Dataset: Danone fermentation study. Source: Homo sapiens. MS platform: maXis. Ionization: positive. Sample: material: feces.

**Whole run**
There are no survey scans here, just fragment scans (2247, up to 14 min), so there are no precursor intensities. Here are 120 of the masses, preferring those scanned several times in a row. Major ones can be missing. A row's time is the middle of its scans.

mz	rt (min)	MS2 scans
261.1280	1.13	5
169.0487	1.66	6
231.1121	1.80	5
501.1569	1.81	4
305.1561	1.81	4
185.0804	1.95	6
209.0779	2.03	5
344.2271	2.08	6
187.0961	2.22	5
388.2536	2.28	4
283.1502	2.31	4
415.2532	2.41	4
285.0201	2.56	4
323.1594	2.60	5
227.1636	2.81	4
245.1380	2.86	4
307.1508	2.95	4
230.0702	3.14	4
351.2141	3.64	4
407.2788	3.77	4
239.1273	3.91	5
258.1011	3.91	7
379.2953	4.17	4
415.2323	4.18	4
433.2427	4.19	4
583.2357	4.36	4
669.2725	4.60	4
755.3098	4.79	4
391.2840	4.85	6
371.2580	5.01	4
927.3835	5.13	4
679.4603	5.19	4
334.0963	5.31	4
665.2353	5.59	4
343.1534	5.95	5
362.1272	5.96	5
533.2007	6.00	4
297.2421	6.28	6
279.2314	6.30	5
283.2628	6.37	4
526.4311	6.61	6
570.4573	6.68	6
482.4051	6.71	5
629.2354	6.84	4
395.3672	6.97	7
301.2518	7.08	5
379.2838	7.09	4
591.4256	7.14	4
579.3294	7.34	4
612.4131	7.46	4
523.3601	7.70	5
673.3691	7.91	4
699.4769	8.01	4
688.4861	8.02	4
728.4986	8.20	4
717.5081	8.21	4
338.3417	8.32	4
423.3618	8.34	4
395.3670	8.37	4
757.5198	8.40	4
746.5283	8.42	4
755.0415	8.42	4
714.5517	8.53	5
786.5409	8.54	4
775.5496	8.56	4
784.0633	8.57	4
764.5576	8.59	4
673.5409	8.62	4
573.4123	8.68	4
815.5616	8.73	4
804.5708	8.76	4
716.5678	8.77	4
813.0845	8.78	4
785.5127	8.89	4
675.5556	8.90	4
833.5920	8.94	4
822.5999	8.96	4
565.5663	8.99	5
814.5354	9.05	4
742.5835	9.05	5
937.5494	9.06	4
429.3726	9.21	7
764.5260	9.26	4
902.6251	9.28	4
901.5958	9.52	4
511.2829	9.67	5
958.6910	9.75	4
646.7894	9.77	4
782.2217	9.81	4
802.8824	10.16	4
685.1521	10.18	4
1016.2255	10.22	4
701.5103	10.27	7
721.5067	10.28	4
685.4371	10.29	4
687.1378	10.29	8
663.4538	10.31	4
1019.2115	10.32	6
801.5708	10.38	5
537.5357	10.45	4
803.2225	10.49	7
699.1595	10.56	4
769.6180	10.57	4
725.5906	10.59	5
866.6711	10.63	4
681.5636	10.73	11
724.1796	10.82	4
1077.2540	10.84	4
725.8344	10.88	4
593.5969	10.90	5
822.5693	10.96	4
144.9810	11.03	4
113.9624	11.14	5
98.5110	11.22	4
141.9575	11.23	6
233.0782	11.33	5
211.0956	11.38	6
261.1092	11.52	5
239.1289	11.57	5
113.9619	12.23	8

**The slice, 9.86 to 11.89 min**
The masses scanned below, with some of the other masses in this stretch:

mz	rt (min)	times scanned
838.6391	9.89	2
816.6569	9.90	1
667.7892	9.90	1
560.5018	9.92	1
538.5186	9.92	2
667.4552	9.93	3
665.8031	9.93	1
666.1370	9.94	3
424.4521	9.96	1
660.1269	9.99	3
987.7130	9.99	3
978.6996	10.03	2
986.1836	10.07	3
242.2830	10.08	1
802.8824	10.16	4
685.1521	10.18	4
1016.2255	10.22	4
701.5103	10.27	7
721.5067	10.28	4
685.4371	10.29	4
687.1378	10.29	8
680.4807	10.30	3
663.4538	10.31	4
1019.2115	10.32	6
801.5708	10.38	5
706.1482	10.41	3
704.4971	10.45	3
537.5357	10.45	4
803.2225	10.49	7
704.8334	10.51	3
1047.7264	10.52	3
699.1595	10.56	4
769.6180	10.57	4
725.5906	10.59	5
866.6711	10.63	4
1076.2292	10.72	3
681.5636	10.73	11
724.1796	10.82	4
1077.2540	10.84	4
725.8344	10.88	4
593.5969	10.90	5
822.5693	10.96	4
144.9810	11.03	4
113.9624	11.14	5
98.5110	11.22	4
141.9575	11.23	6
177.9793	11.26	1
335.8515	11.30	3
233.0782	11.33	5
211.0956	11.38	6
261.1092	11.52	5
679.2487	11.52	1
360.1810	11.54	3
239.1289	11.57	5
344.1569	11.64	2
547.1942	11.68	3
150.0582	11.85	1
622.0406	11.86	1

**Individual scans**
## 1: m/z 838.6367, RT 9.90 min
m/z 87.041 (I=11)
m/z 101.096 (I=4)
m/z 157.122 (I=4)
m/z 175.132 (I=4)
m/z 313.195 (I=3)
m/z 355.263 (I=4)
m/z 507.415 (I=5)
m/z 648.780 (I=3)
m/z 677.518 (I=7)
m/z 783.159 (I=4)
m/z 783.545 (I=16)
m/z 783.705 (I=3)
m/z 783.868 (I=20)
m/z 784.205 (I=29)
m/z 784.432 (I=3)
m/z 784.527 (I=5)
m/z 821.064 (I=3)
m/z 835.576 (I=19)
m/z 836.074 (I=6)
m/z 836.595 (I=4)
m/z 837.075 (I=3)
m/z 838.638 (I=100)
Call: Ion formula probably C46H89NNaO10+. Another ion of the same compound would help confirm this.

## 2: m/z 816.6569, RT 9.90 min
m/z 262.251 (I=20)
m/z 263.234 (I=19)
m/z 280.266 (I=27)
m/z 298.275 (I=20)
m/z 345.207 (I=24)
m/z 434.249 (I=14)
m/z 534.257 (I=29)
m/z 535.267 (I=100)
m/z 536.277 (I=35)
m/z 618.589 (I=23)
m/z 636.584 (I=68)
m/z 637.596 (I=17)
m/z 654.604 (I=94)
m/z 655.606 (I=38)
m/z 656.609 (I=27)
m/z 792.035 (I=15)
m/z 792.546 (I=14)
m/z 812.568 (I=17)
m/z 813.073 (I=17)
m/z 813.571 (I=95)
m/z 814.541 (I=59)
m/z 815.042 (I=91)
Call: Ion formula probably C46H90NO10+. A better scan would help confirm this.

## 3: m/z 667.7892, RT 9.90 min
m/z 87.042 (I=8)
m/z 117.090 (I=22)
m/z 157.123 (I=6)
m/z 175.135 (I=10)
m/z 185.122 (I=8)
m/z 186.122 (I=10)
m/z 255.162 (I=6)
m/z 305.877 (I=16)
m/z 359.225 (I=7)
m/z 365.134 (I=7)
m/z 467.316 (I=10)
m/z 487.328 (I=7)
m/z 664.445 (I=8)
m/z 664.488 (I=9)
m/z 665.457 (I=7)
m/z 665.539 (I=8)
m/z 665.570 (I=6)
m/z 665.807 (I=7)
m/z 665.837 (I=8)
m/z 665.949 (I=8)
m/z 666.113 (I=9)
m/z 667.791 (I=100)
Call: Likely inorganic or metal-containing ion. A better scan would help confirm this. (p = 0.78)

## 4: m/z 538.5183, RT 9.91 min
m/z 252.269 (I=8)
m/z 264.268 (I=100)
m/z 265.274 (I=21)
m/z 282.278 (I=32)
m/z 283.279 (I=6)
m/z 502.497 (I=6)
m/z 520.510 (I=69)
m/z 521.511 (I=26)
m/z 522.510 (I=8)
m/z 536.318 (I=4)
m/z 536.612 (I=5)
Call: Level 3: Cer 18:1;O2/16:0 | C34H67NO3 | [M+H]+.

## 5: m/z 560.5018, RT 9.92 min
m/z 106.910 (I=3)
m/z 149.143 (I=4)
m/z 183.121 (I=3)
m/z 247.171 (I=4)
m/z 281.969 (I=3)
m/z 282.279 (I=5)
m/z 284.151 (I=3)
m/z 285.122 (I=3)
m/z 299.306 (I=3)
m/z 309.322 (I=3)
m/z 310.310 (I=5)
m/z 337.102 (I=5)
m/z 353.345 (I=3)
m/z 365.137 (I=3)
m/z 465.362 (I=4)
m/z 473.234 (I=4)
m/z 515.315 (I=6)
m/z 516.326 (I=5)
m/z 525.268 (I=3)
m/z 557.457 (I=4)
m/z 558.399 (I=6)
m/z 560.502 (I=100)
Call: Elutes with scan 4, and together they fit one molecule, C34H67NO3, as [M+H]+ there and [M+Na]+ here. From this scan alone: Ion formula probably C36H66NO3+. A better scan would help confirm this.

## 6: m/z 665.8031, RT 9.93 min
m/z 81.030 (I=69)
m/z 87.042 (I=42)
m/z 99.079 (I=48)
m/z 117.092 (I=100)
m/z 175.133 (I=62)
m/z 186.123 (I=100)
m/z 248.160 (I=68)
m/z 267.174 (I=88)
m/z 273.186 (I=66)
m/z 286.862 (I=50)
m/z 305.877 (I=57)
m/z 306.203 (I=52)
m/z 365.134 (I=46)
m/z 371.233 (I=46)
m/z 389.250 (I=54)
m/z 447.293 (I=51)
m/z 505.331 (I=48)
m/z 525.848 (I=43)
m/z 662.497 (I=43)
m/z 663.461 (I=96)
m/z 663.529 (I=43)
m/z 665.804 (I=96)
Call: Likely inorganic or metal-containing ion. A better scan would help confirm this. (p = 0.73)

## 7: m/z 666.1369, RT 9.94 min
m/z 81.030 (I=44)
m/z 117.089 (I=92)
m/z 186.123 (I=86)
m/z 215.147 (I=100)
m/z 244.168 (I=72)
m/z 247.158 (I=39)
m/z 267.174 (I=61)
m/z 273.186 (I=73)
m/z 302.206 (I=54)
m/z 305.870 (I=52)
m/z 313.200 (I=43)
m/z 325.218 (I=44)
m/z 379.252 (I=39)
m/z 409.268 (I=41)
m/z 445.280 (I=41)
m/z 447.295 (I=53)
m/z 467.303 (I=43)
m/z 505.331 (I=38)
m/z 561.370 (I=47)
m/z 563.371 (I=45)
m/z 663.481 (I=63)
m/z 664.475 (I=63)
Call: Likely inorganic or metal-containing ion. A better scan would help confirm this. (p = 0.61)

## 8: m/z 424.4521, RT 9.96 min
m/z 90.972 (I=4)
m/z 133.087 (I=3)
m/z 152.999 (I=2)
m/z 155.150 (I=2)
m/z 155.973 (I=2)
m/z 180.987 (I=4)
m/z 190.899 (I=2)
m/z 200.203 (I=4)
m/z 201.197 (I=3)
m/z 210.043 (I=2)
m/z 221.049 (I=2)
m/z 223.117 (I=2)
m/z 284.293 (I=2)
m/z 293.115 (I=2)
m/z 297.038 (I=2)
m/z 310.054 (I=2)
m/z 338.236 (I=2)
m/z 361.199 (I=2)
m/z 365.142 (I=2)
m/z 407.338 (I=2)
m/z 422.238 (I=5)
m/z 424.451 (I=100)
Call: Ion formula probably C28H58NO+. A better scan would help confirm this.

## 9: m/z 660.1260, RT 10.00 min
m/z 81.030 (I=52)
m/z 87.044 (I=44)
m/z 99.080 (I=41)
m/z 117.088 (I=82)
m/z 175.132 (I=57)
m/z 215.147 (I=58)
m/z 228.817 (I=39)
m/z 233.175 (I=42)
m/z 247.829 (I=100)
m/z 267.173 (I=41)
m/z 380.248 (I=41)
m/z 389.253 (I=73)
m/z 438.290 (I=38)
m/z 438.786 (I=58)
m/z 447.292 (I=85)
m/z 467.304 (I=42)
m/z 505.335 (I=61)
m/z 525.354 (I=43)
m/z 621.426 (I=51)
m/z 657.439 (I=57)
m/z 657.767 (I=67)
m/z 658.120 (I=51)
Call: Small ions: 99.080 C6H11O+, 87.044 C4H7O2+. No formula scored well. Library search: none.

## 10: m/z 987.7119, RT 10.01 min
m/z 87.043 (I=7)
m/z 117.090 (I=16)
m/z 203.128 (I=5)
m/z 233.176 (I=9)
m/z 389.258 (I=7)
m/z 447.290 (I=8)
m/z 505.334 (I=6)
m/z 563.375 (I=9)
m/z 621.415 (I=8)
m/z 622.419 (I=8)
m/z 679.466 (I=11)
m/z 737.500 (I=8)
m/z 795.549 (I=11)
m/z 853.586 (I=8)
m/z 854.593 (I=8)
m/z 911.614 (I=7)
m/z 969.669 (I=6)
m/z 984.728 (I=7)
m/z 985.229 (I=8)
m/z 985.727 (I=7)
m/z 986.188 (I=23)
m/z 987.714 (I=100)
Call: Small ions: 117.090 C6H13O2+. No formula scored well. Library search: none.

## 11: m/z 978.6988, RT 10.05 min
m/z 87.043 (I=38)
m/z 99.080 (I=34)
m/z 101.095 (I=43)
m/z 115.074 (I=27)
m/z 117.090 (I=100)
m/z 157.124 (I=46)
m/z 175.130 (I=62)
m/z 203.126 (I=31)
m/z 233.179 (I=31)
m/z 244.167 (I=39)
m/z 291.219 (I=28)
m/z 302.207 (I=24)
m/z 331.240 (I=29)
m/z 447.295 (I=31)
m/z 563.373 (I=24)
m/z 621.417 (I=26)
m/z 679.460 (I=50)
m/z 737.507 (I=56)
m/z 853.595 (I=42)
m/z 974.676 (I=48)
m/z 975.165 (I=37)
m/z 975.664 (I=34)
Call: Small ions: 101.095 C6H13O+, 99.080 C6H11O+. No formula scored well. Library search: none.

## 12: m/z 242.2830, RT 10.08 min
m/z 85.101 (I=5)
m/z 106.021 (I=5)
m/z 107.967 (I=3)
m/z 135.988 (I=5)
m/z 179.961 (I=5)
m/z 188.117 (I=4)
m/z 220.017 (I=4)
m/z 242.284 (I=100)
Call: Ion formula probably C16H36N+. A better scan would help confirm this.

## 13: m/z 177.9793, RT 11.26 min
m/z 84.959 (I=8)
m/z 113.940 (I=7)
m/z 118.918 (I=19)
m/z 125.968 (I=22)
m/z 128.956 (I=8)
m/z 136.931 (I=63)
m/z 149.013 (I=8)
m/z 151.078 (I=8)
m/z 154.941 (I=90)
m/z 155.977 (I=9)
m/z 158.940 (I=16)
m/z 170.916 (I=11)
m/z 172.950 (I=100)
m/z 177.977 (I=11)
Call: Likely inorganic or metal-containing ion. (p = 0.80)

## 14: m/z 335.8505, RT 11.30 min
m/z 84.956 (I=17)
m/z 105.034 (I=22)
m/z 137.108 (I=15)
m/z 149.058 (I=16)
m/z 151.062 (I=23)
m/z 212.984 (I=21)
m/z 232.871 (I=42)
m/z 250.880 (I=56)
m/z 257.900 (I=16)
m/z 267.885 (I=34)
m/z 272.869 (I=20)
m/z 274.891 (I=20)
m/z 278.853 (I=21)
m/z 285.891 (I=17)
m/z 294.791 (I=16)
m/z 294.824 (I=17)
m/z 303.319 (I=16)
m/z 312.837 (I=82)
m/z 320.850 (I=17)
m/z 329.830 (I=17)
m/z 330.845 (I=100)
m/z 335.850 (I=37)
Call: Likely inorganic or metal-containing ion. (p = 0.65)

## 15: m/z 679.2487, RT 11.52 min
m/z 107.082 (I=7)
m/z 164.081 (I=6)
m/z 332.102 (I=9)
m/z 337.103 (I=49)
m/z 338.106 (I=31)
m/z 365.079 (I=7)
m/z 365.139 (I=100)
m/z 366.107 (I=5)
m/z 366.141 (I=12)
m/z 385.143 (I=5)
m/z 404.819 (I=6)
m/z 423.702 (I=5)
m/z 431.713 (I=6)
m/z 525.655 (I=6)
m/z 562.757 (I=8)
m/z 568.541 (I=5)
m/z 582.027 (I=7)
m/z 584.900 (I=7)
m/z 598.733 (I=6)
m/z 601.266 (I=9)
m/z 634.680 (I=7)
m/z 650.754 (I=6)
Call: Ranked ion formulas (unconfirmed): C27H43N4O14S+ 0.10. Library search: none.

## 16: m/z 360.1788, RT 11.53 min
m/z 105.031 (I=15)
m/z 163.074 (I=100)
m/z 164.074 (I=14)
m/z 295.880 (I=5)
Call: Ion formula C20H26NO5+; adduct and structure open. A better scan would help confirm this. (p = 0.95)

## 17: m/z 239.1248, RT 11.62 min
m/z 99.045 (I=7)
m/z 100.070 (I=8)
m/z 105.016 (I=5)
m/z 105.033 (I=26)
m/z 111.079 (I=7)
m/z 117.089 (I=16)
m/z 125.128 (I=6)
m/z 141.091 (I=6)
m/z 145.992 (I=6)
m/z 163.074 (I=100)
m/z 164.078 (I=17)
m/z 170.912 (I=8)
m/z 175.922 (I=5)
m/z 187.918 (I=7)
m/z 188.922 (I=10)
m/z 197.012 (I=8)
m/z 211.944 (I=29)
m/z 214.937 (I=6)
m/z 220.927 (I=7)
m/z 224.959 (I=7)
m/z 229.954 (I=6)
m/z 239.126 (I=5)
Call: Ion formula probably C11H20NaO4+. A better scan would help confirm this.

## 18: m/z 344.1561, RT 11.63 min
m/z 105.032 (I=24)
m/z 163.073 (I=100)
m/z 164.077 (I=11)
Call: Ion formula probably C20H23O5+. What was isolated is the M+1 isotope of that ion.

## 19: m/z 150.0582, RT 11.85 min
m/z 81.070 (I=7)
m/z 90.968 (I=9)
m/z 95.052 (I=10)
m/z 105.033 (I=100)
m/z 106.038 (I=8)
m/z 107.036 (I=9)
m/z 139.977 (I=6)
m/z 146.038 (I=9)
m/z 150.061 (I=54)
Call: Ion formula probably C5H12NO2S+. The call may need more than this one scan.

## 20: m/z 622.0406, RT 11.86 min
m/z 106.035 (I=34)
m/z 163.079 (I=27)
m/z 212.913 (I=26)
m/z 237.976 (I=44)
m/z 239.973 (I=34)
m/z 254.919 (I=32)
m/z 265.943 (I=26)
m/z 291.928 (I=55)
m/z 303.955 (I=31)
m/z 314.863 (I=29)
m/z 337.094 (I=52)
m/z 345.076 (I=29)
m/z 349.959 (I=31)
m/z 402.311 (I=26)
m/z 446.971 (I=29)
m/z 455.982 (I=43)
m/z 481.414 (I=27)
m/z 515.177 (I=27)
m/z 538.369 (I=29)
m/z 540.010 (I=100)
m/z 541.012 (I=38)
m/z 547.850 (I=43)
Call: Likely inorganic or metal-containing ion. (p = 0.65)

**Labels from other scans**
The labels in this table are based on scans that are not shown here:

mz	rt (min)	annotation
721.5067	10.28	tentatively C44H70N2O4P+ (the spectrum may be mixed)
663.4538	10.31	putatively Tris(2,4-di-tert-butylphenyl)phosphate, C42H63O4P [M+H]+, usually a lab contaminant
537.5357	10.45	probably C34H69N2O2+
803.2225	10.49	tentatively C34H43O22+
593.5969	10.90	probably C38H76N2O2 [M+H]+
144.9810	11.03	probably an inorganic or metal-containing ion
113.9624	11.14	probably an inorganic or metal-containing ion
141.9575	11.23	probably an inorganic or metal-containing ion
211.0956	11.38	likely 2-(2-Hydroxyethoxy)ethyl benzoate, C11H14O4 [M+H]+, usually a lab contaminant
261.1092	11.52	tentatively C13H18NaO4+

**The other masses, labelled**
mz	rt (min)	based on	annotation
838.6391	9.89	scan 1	tentatively C46H89NNaO10+
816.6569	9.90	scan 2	tentatively C46H90NO10+
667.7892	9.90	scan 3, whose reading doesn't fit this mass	not assigned
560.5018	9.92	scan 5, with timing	tentatively C36H66NO3+, though it may just be [M+Na]+ of the molecule that gives 538.5186 (Cer 18:1;O2/16:0)
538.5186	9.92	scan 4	Cer 18:1;O2/16:0, C34H67NO3 [M+H]+
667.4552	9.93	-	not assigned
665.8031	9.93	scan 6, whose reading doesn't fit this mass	not assigned
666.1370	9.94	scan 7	probably an inorganic or metal-containing ion
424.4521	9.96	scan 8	tentatively C28H58NO+
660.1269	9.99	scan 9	not assigned
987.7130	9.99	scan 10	not assigned
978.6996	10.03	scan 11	not assigned
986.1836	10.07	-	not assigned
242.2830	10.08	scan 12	tentatively C16H36N+
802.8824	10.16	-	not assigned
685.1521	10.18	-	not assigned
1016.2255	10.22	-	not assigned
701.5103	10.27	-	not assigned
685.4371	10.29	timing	probably [M+Na]+ of the molecule that gives 663.4538 (putatively Tris(2,4-di-tert-butylphenyl)phosphate), usually a lab contaminant
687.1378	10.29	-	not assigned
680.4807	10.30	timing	probably [M+NH4]+ of the molecule that gives 663.4538 (putatively Tris(2,4-di-tert-butylphenyl)phosphate), usually a lab contaminant
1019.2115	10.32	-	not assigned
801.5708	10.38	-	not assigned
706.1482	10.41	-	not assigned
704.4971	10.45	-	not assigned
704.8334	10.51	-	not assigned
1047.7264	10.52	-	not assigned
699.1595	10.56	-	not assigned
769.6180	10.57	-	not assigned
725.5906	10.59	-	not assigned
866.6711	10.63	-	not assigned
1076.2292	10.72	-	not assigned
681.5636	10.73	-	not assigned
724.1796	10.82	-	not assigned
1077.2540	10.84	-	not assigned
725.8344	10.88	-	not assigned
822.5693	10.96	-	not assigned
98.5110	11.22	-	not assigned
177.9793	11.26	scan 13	probably an inorganic or metal-containing ion
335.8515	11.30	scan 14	probably an inorganic or metal-containing ion
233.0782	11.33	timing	probably [M+Na]+ of the molecule that gives 211.0956 (likely 2-(2-Hydroxyethoxy)ethyl benzoate), usually a lab contaminant
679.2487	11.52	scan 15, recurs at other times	not assigned (perhaps background, or a peak's tail)
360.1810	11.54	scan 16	probably C20H26NO5+
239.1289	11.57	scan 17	tentatively C11H20NaO4+
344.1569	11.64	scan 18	perhaps an isotope peak of C20H23O5+
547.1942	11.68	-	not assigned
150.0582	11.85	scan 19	tentatively C5H12NO2S+
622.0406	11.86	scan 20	probably an inorganic or metal-containing ion

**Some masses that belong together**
- At 10.31 min, 3 masses probably come from one molecule, putatively Tris(2,4-di-tert-butylphenyl)phosphate (C42H63O4P), usually a lab contaminant: 663.4538 [M+H]+, 685.4371 [M+Na]+ and 680.4807 [M+NH4]+.
- At 11.38 min, 2 masses probably come from one molecule, likely 2-(2-Hydroxyethoxy)ethyl benzoate (C11H14O4), usually a lab contaminant: 211.0956 [M+H]+ and 233.0782 [M+Na]+.